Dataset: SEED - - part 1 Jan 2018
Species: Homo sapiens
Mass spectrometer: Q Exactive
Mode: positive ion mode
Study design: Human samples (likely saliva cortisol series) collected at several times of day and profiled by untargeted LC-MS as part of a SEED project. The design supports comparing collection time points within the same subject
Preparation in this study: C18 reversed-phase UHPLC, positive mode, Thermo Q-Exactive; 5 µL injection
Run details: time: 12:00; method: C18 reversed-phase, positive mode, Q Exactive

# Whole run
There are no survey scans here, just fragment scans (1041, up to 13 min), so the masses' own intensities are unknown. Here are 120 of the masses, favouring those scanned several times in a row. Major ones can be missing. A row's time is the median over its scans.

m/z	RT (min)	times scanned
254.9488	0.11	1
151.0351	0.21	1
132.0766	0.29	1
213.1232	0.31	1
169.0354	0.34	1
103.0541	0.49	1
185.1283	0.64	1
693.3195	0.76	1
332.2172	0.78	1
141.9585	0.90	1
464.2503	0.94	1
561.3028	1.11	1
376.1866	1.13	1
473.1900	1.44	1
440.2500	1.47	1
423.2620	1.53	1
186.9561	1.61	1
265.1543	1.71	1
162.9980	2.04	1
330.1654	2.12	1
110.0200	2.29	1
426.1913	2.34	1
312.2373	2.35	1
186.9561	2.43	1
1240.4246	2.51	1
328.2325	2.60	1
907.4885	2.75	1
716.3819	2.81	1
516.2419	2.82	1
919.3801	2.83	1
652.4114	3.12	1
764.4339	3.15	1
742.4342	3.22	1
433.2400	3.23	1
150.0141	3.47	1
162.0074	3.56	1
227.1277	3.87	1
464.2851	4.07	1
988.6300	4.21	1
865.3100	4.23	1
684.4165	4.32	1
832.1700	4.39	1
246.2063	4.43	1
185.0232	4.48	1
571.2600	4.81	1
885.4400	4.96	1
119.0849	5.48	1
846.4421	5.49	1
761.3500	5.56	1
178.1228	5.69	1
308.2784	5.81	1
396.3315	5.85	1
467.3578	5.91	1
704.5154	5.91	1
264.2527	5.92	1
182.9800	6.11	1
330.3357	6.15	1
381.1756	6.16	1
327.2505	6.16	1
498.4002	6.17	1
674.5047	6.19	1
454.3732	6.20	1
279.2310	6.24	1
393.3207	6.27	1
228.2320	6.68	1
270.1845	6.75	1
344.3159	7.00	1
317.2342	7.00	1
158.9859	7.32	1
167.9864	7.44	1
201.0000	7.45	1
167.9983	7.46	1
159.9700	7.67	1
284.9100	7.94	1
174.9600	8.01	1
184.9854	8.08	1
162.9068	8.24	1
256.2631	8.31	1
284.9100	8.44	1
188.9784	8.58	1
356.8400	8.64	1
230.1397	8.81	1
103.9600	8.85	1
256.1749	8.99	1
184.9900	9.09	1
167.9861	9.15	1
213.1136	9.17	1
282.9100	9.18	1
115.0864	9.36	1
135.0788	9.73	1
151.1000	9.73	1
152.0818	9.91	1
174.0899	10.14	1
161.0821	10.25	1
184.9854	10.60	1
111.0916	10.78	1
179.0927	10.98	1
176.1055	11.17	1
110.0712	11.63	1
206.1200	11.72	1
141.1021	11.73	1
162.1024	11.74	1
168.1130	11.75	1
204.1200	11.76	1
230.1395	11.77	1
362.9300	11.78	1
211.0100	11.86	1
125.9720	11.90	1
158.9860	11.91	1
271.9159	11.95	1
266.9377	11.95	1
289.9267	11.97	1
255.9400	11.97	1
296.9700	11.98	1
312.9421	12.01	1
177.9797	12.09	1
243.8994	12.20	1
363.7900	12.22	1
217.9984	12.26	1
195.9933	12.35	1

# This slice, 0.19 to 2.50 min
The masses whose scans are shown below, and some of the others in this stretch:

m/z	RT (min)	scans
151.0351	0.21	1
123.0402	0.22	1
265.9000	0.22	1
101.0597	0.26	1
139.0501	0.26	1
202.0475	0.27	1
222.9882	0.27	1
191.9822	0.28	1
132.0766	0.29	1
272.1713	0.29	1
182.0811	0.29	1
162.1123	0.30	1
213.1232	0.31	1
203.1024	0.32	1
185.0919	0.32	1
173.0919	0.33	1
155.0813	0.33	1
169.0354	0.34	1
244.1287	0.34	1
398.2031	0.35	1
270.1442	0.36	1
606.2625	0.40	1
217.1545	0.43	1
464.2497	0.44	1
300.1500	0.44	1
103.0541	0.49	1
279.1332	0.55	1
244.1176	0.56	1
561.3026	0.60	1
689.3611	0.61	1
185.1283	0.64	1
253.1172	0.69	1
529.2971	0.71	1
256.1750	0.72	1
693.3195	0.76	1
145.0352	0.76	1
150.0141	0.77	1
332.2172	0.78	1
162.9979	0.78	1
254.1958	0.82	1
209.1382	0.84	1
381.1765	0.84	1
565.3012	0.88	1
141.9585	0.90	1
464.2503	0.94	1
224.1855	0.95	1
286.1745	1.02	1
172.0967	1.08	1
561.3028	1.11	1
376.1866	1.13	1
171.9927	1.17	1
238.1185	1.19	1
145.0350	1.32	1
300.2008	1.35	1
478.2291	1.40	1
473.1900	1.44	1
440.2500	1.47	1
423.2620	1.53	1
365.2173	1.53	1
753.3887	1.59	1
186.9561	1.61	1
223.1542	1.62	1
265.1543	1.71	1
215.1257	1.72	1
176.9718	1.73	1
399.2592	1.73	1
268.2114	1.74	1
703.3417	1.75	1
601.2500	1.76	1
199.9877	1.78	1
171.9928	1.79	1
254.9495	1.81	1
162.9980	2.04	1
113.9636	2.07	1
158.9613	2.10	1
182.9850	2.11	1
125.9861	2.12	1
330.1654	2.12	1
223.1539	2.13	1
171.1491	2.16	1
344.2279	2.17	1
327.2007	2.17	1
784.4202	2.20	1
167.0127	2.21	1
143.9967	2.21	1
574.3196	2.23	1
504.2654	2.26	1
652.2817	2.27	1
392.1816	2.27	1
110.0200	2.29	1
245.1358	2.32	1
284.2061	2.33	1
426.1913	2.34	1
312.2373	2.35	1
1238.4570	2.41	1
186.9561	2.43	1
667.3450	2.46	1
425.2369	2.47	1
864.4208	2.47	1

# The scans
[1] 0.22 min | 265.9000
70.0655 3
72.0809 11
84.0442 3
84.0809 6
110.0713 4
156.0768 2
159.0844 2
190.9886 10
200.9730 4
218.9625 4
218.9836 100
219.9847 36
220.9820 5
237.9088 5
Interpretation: Reads as inorganic or metal-containing ion. Confidence 0.80.

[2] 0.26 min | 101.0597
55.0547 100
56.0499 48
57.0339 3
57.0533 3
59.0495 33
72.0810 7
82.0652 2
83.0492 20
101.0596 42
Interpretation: The ion is C5H9O2+. May be an in-source fragment. Confidence 1.00.
Peaks:
m/z 55.0547 C4H7+ (CH2O2 lost)
m/z 59.0495 C3H7O+ (C2H2O lost)
m/z 83.0492 C5H7O+ (H2O lost)
m/z 101.0596 precursor

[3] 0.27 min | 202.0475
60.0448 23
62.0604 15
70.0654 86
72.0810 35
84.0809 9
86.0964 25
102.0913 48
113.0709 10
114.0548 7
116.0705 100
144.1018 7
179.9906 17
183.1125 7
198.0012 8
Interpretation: Best ion formula, uncertain: C9H9NNaO3+. This ion alone may not settle the call.

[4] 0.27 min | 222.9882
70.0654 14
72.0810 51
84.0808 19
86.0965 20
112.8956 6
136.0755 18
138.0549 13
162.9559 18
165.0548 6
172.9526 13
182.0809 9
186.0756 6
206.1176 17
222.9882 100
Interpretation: Formula: undetermined. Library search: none.

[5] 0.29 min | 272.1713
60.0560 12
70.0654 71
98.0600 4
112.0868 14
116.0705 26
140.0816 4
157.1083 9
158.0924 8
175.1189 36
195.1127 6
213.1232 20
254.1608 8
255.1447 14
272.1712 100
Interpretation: C11H21N5O3, seen as [M+H]+. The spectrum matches Prolylarginine, N=C(N)NCCCC(NC(=O)C1CCCN1)C(=O)O (MSI level 2).
Peaks:
m/z 70.0654 C4H8N+ pyrrolinium (proline/pyrrolidine immonium)
m/z 98.0600 C5H8NO+ (piece *C(=O)C1CCCN1)
m/z 112.0868 C5H10N3+
m/z 116.0705 C5H10NO2+
m/z 140.0816 C6H10N3O+
m/z 157.1083 C6H13N4O+
m/z 158.0924 C6H12N3O2+ (piece *C(CCCNC(=N)N)C(=O)O)
m/z 175.1189 C6H15N4O2+ (piece *NC(CCCNC(=N)N)C(=O)O)
m/z 195.1127 C10H15N2O2+ (CH7N3O lost)
m/z 213.1232 C10H17N2O3+ (piece *CCCC(NC(=O)C1CCCN1)C(=O)O)
m/z 254.1608 C11H20N5O2+ (H2O lost)
m/z 255.1447 C11H19N4O3+ (NH3 lost)
m/z 272.1712 precursor

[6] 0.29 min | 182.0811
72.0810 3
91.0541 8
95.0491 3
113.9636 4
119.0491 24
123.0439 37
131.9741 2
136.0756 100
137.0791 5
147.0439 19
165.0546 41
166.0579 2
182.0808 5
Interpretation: Tyrosine, C9H11NO3, [M+H]+, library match (level 2). SMILES NC(Cc1ccc(O)cc1)C(=O)O.
Peaks:
m/z 91.0541 C7H7+ (C2H5NO3 lost)
m/z 95.0491 C6H7O+ (C3H5NO2 lost)
m/z 119.0491 C8H7O+ (CH5NO2 lost)
m/z 123.0439 C7H7O2+ (C2H5NO lost)
m/z 136.0756 C8H10NO+ (CH2O2 lost)
m/z 147.0439 C9H7O2+ (H2O + NH3 lost)
m/z 165.0546 C9H9O3+ (NH3 lost)
m/z 182.0808 precursor

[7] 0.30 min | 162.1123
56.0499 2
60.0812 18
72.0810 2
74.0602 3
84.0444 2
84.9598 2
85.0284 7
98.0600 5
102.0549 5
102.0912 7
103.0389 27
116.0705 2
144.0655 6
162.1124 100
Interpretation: The ion is C7H16NO3+. Confidence 1.00.
Peaks:
m/z 56.0499 C3H6N+
m/z 60.0812 C3H10N+
m/z 72.0810 C4H10N+ (C3H6O3 lost)
m/z 74.0602 C3H8NO+ (C4H8O2 lost)
m/z 84.0444 C4H6NO+
m/z 85.0284 C4H5O2+
m/z 98.0600 C5H8NO+
m/z 102.0549 C4H8NO2+ (C3H8O lost)
m/z 102.0912 C5H12NO+ (C2H4O2 lost)
m/z 103.0389 C4H7O3+ (C3H9N lost)
m/z 116.0705 C5H10NO2+ (C2H6O lost)
m/z 162.1124 precursor

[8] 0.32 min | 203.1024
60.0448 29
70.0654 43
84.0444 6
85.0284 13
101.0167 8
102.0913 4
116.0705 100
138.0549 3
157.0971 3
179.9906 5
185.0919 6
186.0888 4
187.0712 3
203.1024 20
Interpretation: Tentatively Ser-Pro, NC(CO)C(=O)N1CCCC1C(=O)O or a related isomer (C8H14N2O4, [M+H]+). Confidence 0.62.
Peaks:
m/z 60.0448 C2H6NO+
m/z 70.0654 C4H8N+
m/z 84.0444 C4H6NO+
m/z 85.0284 C4H5O2+
m/z 116.0705 C5H10NO2+ (C3H5NO2 lost)
m/z 185.0919 C8H13N2O3+ (H2O lost)
m/z 203.1024 precursor

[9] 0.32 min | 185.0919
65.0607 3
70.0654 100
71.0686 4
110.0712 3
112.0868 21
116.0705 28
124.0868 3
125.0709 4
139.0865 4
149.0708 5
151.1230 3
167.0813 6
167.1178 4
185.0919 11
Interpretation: Comes out with scan 8, and the two masses fit one molecule, C8H14N2O4, as [M+H]+ there and [M+H-H2O]+ here. The ion is then C8H13N2O3+.
Candidates for C8H12N2O3 [M+H]+, with the chance of each:
C=NCC(=O)N1CCCC1C(=O)O (in silico) (0.13)
C=C(N)C(=O)N1CCCC1C(=O)O (in silico) (0.04)
not listed (0.83)
Peaks:
m/z 70.0654 C4H8N+
m/z 116.0705 C5H10NO2+ (C3H3NO lost)
m/z 139.0865 C7H11N2O+ (CH2O2 lost)
m/z 149.0708 C8H9N2O+ (2 H2O lost)
m/z 167.0813 C8H11N2O2+ (H2O lost)
m/z 185.0919 precursor

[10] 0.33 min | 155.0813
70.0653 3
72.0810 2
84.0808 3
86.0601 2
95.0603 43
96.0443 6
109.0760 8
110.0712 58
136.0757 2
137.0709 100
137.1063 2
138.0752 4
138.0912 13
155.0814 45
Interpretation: Ion C7H11N2O2+, likely [M+H]+ of C7H10N2O2; structure open. Confidence 0.98.
Candidates for C7H10N2O2 [M+H]+, with the chance of each:
3-(1-methylimidazol-4-yl)propanoic acid, Cn1cnc(CCC(=O)O)c1 (0.13)
not listed (0.87)
Peaks:
m/z 95.0603 C5H7N2+ (C2H4O2 lost)
m/z 96.0443 C5H6NO+ (C2H5NO lost)
m/z 109.0760 C6H9N2+ (CH2O2 lost)
m/z 137.0709 C7H9N2O+ (H2O lost)
m/z 155.0814 precursor

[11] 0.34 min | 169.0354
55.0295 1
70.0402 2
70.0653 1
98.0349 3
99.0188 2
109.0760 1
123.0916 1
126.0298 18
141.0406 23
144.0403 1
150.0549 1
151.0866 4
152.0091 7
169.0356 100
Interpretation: C5H4N4O3, seen as [M+H]+. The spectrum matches Uric acid, O=c1[nH]c(=O)[nH]c2[nH]c(=O)[nH]c12 (MSI level 2).
Peaks:
m/z 98.0349 C3H4N3O+ (C2HNO2 lost)
m/z 99.0188 C3H3N2O2+ (C2H2N2O lost)
m/z 126.0298 C4H4N3O2+ (HNCO lost)
m/z 141.0406 C4H5N4O2+ (CO lost)
m/z 169.0356 precursor

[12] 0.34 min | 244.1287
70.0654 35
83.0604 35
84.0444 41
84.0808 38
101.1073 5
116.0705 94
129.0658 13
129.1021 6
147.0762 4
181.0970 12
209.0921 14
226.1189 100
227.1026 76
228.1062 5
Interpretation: The ion is C10H18N3O4+. Confidence 1.00.
Peaks:
m/z 70.0654 C4H8N+
m/z 83.0604 C4H7N2+
m/z 84.0444 C4H6NO+
m/z 84.0808 C5H10N+
m/z 101.1073 C5H13N2+
m/z 116.0705 C5H10NO2+
m/z 129.0658 C5H9N2O2+
m/z 129.1021 C6H13N2O+
m/z 181.0970 C9H13N2O2+ (CH5NO2 lost)
m/z 209.0921 C10H13N2O3+ (H2O + NH3 lost)
m/z 226.1189 C10H16N3O3+ (H2O lost)
m/z 227.1026 C10H15N2O4+ (NH3 lost)

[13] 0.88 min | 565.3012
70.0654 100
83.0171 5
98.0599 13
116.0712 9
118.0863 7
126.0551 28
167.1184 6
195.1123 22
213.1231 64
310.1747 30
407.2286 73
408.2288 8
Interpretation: Small ions: 167.1184 C9H15N2O+, 126.0551 C6H8NO2+, 118.0863 C5H12NO2+, 98.0599 C5H8NO+, 70.0654 C4H8N+. Commonly read as 70.0654 (proline immonium), though other structures fit. Formula: undetermined. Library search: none.

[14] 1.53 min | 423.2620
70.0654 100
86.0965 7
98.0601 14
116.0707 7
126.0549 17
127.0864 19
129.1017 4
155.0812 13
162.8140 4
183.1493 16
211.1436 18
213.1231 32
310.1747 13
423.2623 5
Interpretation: Small ions: 155.0812 C7H11N2O2+, 127.0864 C6H11N2O+, 126.0549 C6H8NO2+, 116.0707 C5H10NO2+, 98.0601 C5H8NO+, 86.0965 C5H12N+, 70.0654 C4H8N+. Commonly read as 70.0654 (proline immonium), though other structures fit. Formula: undetermined. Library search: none.

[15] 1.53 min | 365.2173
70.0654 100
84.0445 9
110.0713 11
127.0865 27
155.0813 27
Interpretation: Small ions: 155.0813 C7H11N2O2+, 127.0865 C6H11N2O+, 110.0713 C5H8N3+, 84.0445 C4H6NO+, 70.0654 C4H8N+. Commonly read as 70.0654 (proline immonium), though other structures fit. Candidate ion formulas, none certain: C18H29N4O4+, score 0.22. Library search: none.

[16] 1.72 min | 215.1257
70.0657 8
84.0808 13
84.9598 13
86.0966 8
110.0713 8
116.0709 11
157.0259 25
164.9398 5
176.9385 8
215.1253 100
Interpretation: Small ions: 110.0713 C5H8N3+, 86.0966 C5H12N+, 84.0808 C5H10N+. Commonly read as 110.0713 (histidine immonium), 86.0966 (leucine or isoleucine immonium), 84.0808 (lysine or pipecolate immonium), though other structures fit. Formula: undetermined. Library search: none.

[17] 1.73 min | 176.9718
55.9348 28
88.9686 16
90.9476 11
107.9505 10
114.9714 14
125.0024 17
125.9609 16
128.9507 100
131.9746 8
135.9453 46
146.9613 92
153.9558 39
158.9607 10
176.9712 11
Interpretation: Reads as inorganic or metal-containing ion. Confidence 0.80.

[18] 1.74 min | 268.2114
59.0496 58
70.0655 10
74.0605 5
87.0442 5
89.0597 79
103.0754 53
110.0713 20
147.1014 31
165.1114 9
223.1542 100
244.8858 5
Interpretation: Best ion formula, uncertain: C12H30NO5+. The call may need more than this one scan. Confidence 0.69.
Peaks:
m/z 59.0496 C3H7O+
m/z 87.0442 C4H7O2+
m/z 89.0597 C4H9O2+
m/z 103.0754 C5H11O2+
m/z 147.1014 C7H15O3+
m/z 165.1114 C7H17O4+
m/z 223.1542 C10H23O5+ (C2H7N lost)

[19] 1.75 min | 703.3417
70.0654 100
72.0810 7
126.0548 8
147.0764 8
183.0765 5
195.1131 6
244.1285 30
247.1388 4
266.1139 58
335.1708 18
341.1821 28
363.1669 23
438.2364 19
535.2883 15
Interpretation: Small ions: 147.0764 C5H11N2O3+, 126.0548 C6H8NO2+, 72.0810 C4H10N+, 70.0654 C4H8N+. Commonly read as 70.0654 (proline immonium), though other structures fit. Formula: undetermined. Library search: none.

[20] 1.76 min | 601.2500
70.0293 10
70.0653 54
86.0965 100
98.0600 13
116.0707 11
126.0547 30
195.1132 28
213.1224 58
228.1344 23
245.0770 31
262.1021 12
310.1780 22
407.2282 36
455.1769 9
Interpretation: Small ions: 126.0547 C6H8NO2+, 116.0707 C5H10NO2+, 98.0600 C5H8NO+, 86.0965 C5H12N+, 70.0653 C4H8N+, 70.0293 C3H4NO+. Commonly read as 86.0965 (leucine or isoleucine immonium), 70.0653 (proline immonium), though other structures fit. Formula: undetermined. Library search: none.

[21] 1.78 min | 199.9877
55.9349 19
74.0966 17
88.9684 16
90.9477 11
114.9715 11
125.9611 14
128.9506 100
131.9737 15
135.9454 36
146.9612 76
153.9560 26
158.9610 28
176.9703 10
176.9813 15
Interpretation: Reads as inorganic or metal-containing ion. Confidence 0.80.

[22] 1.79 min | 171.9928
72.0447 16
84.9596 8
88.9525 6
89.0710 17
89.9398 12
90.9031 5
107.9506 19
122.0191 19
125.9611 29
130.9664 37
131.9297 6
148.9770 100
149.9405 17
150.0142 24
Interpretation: Reads as inorganic or metal-containing ion. Confidence 0.80.

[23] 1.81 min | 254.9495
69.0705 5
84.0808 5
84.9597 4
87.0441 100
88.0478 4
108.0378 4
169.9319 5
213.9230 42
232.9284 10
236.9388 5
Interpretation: Reads as inorganic or metal-containing ion. Confidence 0.80.

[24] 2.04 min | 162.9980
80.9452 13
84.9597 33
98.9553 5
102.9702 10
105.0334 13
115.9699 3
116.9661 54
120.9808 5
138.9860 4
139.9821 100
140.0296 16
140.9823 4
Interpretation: Reads as inorganic or metal-containing ion. A better scan would help confirm this. Confidence 0.78.

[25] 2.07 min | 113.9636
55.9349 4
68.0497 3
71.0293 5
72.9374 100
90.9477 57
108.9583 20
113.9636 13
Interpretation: Reads as iron adduct ion (FeC2H4NO+). Confidence 0.97.

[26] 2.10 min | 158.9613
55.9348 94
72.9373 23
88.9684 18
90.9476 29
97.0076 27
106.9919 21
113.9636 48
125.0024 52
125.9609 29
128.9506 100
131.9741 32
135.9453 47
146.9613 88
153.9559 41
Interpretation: Reads as salt cluster ion. Confidence 0.80.

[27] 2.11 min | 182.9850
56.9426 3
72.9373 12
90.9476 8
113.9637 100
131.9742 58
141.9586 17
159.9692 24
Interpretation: Reads as inorganic or metal-containing ion. Confidence 0.80.

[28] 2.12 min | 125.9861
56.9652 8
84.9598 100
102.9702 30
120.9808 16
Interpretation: Reads as calcium adduct ion (CaC3H4NO2+). Confidence 0.65.

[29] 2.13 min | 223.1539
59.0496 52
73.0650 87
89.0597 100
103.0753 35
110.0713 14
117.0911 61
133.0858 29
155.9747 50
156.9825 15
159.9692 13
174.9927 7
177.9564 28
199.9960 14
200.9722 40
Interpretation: Ion C10H23O5+, likely [M+H]+ of C10H22O5; structure open. Confidence 0.98. Class: Organooxygen compounds.
Peaks:
m/z 59.0496 C3H7O+
m/z 73.0650 C4H9O+
m/z 89.0597 C4H9O2+
m/z 103.0753 C5H11O2+
m/z 117.0911 C6H13O2+
m/z 133.0858 C6H13O3+ (C4H10O2 lost)

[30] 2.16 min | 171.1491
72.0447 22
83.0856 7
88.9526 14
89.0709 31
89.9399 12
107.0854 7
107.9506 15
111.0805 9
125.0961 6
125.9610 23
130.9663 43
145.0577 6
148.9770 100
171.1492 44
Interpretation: Best ion formula, uncertain: C9H19N2O+. Much of the strong signal is not assigned to this ion.

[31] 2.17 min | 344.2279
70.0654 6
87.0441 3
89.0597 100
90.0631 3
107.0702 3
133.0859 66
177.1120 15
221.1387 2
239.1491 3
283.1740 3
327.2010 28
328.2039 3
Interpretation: [M+NH4]+ of C14H30O8: heptaethylene glycol, OCCOCCOCCOCCOCCOCCOCCO. Confidence 0.96.
Candidates for C14H30O8 [M+NH4]+, with the chance of each:
heptaethylene glycol, OCCOCCOCCOCCOCCOCCOCCO (0.96)
not listed (0.04)
Peaks:
m/z 89.0597 C4H9O2+ (piece *CCOCCO)
m/z 133.0859 C6H13O3+ (piece *CCOCCOCCO)
m/z 177.1120 C8H17O4+ (piece *CCOCCOCCOCCO)
m/z 327.2010 C14H31O8+ (NH3 lost)

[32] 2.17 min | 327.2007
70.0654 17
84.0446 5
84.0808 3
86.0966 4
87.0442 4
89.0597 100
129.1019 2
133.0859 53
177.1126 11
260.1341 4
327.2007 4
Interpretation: Appears at about the same time as scan 31, and together they fit one molecule, C14H30O8, as [M+NH4]+ there and [M+H]+ here. Without that clue: Small ions: 133.0859 C6H13O3+, 89.0597 C4H9O2+, 70.0654 C4H8N+. Commonly read as 133.0859 (polyethylene glycol unit), 89.0597 (polyethylene glycol unit), 70.0654 (proline immonium), though other structures fit. Formula: undetermined. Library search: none.

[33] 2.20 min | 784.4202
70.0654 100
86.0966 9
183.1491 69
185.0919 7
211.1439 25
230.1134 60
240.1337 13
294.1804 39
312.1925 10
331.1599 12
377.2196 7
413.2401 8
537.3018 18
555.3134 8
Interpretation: Small ions: 86.0966 C5H12N+, 70.0654 C4H8N+. Commonly read as 70.0654 (proline immonium), though other structures fit. Formula: undetermined. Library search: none.

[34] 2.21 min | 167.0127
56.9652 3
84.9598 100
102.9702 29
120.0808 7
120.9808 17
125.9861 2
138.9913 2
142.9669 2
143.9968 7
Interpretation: Reads as inorganic or metal-containing ion. Confidence 0.80.

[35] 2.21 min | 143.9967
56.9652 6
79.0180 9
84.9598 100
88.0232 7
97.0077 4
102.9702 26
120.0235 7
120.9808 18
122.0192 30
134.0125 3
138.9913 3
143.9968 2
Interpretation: Reads as inorganic or metal-containing ion. Confidence 0.80.

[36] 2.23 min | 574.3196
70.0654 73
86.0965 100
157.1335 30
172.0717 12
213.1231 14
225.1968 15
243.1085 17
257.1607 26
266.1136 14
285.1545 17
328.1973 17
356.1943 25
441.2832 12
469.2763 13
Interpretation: Ion C24H44N7O9+, likely [M+H]+ of C24H43N7O9; structure open. Confidence 0.86.
Peaks:
m/z 70.0654 C4H8N+
m/z 86.0965 C5H12N+
m/z 157.1335 C8H17N2O+
m/z 172.0717 C6H10N3O3+
m/z 213.1231 C10H17N2O3+
m/z 225.1968 C13H25N2O+
m/z 243.1085 C9H15N4O4+
m/z 257.1607 C11H21N4O3+
m/z 266.1136 C12H16N3O4+
m/z 285.1545 C11H25O8+
m/z 356.1943 C17H28N2O6+•
m/z 469.2763 C21H37N6O6+

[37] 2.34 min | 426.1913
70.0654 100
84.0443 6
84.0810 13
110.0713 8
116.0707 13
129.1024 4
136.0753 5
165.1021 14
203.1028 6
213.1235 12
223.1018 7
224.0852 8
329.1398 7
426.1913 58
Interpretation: Small ions: 165.1021 C9H13N2O+, 136.0753 C8H10NO+, 116.0707 C5H10NO2+, 110.0713 C5H8N3+, 84.0810 C5H10N+, 84.0443 C4H6NO+, 70.0654 C4H8N+. Commonly read as 70.0654 (proline immonium), though other structures fit. Formula: undetermined. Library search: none.

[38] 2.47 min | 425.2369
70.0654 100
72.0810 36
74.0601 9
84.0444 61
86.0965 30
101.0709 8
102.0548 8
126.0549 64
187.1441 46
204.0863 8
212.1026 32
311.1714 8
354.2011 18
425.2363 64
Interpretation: Ion C18H34N4NaO6+, likely [M+Na]+ of C18H34N4O6; structure open. A better scan would help confirm this. Confidence 0.87.
Peaks:
m/z 70.0654 C4H8N+
m/z 72.0810 C4H10N+
m/z 74.0601 C3H8NO+
m/z 84.0444 C4H6NO+
m/z 86.0965 C5H12N+
m/z 101.0709 C4H9N2O+
m/z 102.0548 C4H8NO2+
m/z 126.0549 C6H8NO2+
m/z 187.1441 C9H19N2O2+
m/z 204.0863 C8H14NO5+
m/z 212.1026 C9H14N3O3+
m/z 311.1714 C14H23N4O4+
m/z 425.2363 precursor

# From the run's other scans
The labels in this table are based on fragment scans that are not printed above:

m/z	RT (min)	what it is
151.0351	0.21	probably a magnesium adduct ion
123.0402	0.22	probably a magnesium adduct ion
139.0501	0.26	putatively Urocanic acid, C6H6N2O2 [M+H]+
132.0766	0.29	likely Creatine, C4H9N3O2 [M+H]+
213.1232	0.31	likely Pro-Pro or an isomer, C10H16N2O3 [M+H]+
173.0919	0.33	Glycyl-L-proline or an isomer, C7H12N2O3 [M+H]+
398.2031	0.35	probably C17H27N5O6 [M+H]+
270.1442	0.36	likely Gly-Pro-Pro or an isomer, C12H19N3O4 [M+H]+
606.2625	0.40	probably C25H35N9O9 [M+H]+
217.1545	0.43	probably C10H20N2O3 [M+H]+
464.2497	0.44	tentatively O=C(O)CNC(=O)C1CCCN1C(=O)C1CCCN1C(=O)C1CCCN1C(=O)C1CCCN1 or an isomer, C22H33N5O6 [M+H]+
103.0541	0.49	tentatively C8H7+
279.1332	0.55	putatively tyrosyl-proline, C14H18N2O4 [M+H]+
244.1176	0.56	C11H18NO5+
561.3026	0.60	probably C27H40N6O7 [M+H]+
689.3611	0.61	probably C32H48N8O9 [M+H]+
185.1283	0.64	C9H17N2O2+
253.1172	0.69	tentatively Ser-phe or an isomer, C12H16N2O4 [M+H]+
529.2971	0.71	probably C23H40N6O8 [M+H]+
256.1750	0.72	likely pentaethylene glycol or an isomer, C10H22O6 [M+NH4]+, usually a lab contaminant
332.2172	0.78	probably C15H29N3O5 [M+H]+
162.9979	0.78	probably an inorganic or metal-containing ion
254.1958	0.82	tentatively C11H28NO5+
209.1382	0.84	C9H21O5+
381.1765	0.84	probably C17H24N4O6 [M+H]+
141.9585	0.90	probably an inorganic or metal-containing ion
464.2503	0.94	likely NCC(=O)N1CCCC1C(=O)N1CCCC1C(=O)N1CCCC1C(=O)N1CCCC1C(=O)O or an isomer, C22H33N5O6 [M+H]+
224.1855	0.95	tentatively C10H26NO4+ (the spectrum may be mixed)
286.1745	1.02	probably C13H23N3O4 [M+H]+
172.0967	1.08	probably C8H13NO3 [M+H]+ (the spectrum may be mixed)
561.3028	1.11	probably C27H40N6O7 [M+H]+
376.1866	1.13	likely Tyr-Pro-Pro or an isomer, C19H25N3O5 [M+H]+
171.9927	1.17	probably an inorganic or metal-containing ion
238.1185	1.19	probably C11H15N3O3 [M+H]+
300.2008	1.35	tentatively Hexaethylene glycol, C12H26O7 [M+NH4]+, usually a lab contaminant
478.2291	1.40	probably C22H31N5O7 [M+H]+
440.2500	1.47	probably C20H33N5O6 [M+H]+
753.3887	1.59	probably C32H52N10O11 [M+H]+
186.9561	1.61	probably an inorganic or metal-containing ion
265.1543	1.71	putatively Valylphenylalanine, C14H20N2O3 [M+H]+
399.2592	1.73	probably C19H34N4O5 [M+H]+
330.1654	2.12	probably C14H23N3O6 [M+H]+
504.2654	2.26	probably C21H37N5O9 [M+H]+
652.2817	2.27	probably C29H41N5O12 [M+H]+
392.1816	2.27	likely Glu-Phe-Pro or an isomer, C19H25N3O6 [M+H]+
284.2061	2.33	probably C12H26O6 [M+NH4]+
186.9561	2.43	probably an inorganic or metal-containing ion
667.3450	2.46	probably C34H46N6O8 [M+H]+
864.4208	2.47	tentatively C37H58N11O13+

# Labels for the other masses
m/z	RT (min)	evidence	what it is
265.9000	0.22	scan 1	probably an inorganic or metal-containing ion
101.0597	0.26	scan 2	C5H9O2+
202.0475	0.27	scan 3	tentatively C9H9NNaO3+
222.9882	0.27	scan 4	unassigned
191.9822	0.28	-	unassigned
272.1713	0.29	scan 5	putatively Prolylarginine, C11H21N5O3 [M+H]+
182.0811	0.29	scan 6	putatively Tyrosine, C9H11NO3 [M+H]+
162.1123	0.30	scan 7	C7H16NO3+
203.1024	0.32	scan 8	tentatively Ser-Pro or an isomer, C8H14N2O4 [M+H]+
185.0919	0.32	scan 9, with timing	probably [M+H-H2O]+ of the molecule that gives 203.1024 (tentatively Ser-Pro or an isomer)
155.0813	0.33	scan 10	probably C7H10N2O2 [M+H]+
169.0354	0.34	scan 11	putatively Uric acid, C5H4N4O3 [M+H]+
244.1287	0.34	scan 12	C10H18N3O4+
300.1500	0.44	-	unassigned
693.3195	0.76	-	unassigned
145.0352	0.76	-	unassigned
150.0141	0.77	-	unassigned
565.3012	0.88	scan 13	unassigned
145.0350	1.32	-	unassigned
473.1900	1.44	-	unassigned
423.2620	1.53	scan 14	unassigned
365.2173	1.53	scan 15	unassigned
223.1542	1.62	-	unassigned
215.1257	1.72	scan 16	unassigned
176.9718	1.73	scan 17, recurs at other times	probably an inorganic or metal-containing ion (perhaps background, or a peak's tail)
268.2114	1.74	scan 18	tentatively C12H30NO5+
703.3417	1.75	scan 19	unassigned
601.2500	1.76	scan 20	unassigned
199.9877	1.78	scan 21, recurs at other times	probably an inorganic or metal-containing ion (perhaps background, or a peak's tail)
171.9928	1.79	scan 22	probably an inorganic or metal-containing ion
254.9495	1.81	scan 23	probably an inorganic or metal-containing ion
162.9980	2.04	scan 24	probably an inorganic or metal-containing ion
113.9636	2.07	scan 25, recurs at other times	probably an iron adduct ion (perhaps background, or a peak's tail)
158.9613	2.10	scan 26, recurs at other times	probably a salt cluster ion (perhaps background, or a peak's tail)
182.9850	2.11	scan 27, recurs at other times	probably an inorganic or metal-containing ion (perhaps background, or a peak's tail)
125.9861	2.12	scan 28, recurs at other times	probably a calcium adduct ion (perhaps background, or a peak's tail)
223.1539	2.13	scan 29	probably C10H22O5 [M+H]+
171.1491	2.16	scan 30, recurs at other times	tentatively C9H19N2O+ (the spectrum may be mixed) (perhaps background, or a peak's tail)
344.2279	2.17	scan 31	heptaethylene glycol, C14H30O8 [M+NH4]+, usually a lab contaminant
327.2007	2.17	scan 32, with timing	probably [M+H]+ of the molecule that gives 344.2279 (heptaethylene glycol), usually a lab contaminant
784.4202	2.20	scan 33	unassigned
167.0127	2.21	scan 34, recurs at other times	probably an inorganic or metal-containing ion (perhaps background, or a peak's tail)
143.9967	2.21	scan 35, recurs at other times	probably an inorganic or metal-containing ion (perhaps background, or a peak's tail)
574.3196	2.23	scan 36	probably C24H43N7O9 [M+H]+
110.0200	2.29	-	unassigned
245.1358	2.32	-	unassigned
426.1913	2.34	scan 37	unassigned
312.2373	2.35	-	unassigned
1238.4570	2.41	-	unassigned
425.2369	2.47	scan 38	probably C18H34N4O6 [M+Na]+

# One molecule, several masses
- At 0.32 min, 2 masses probably come from one molecule, tentatively Ser-Pro or an isomer (C8H14N2O4): 203.1024 [M+H]+ and 185.0919 [M+H-H2O]+.
- At 2.17 min, 2 masses probably come from one molecule, heptaethylene glycol (C14H30O8), usually a lab contaminant: 344.2279 [M+NH4]+ and 327.2007 [M+H]+.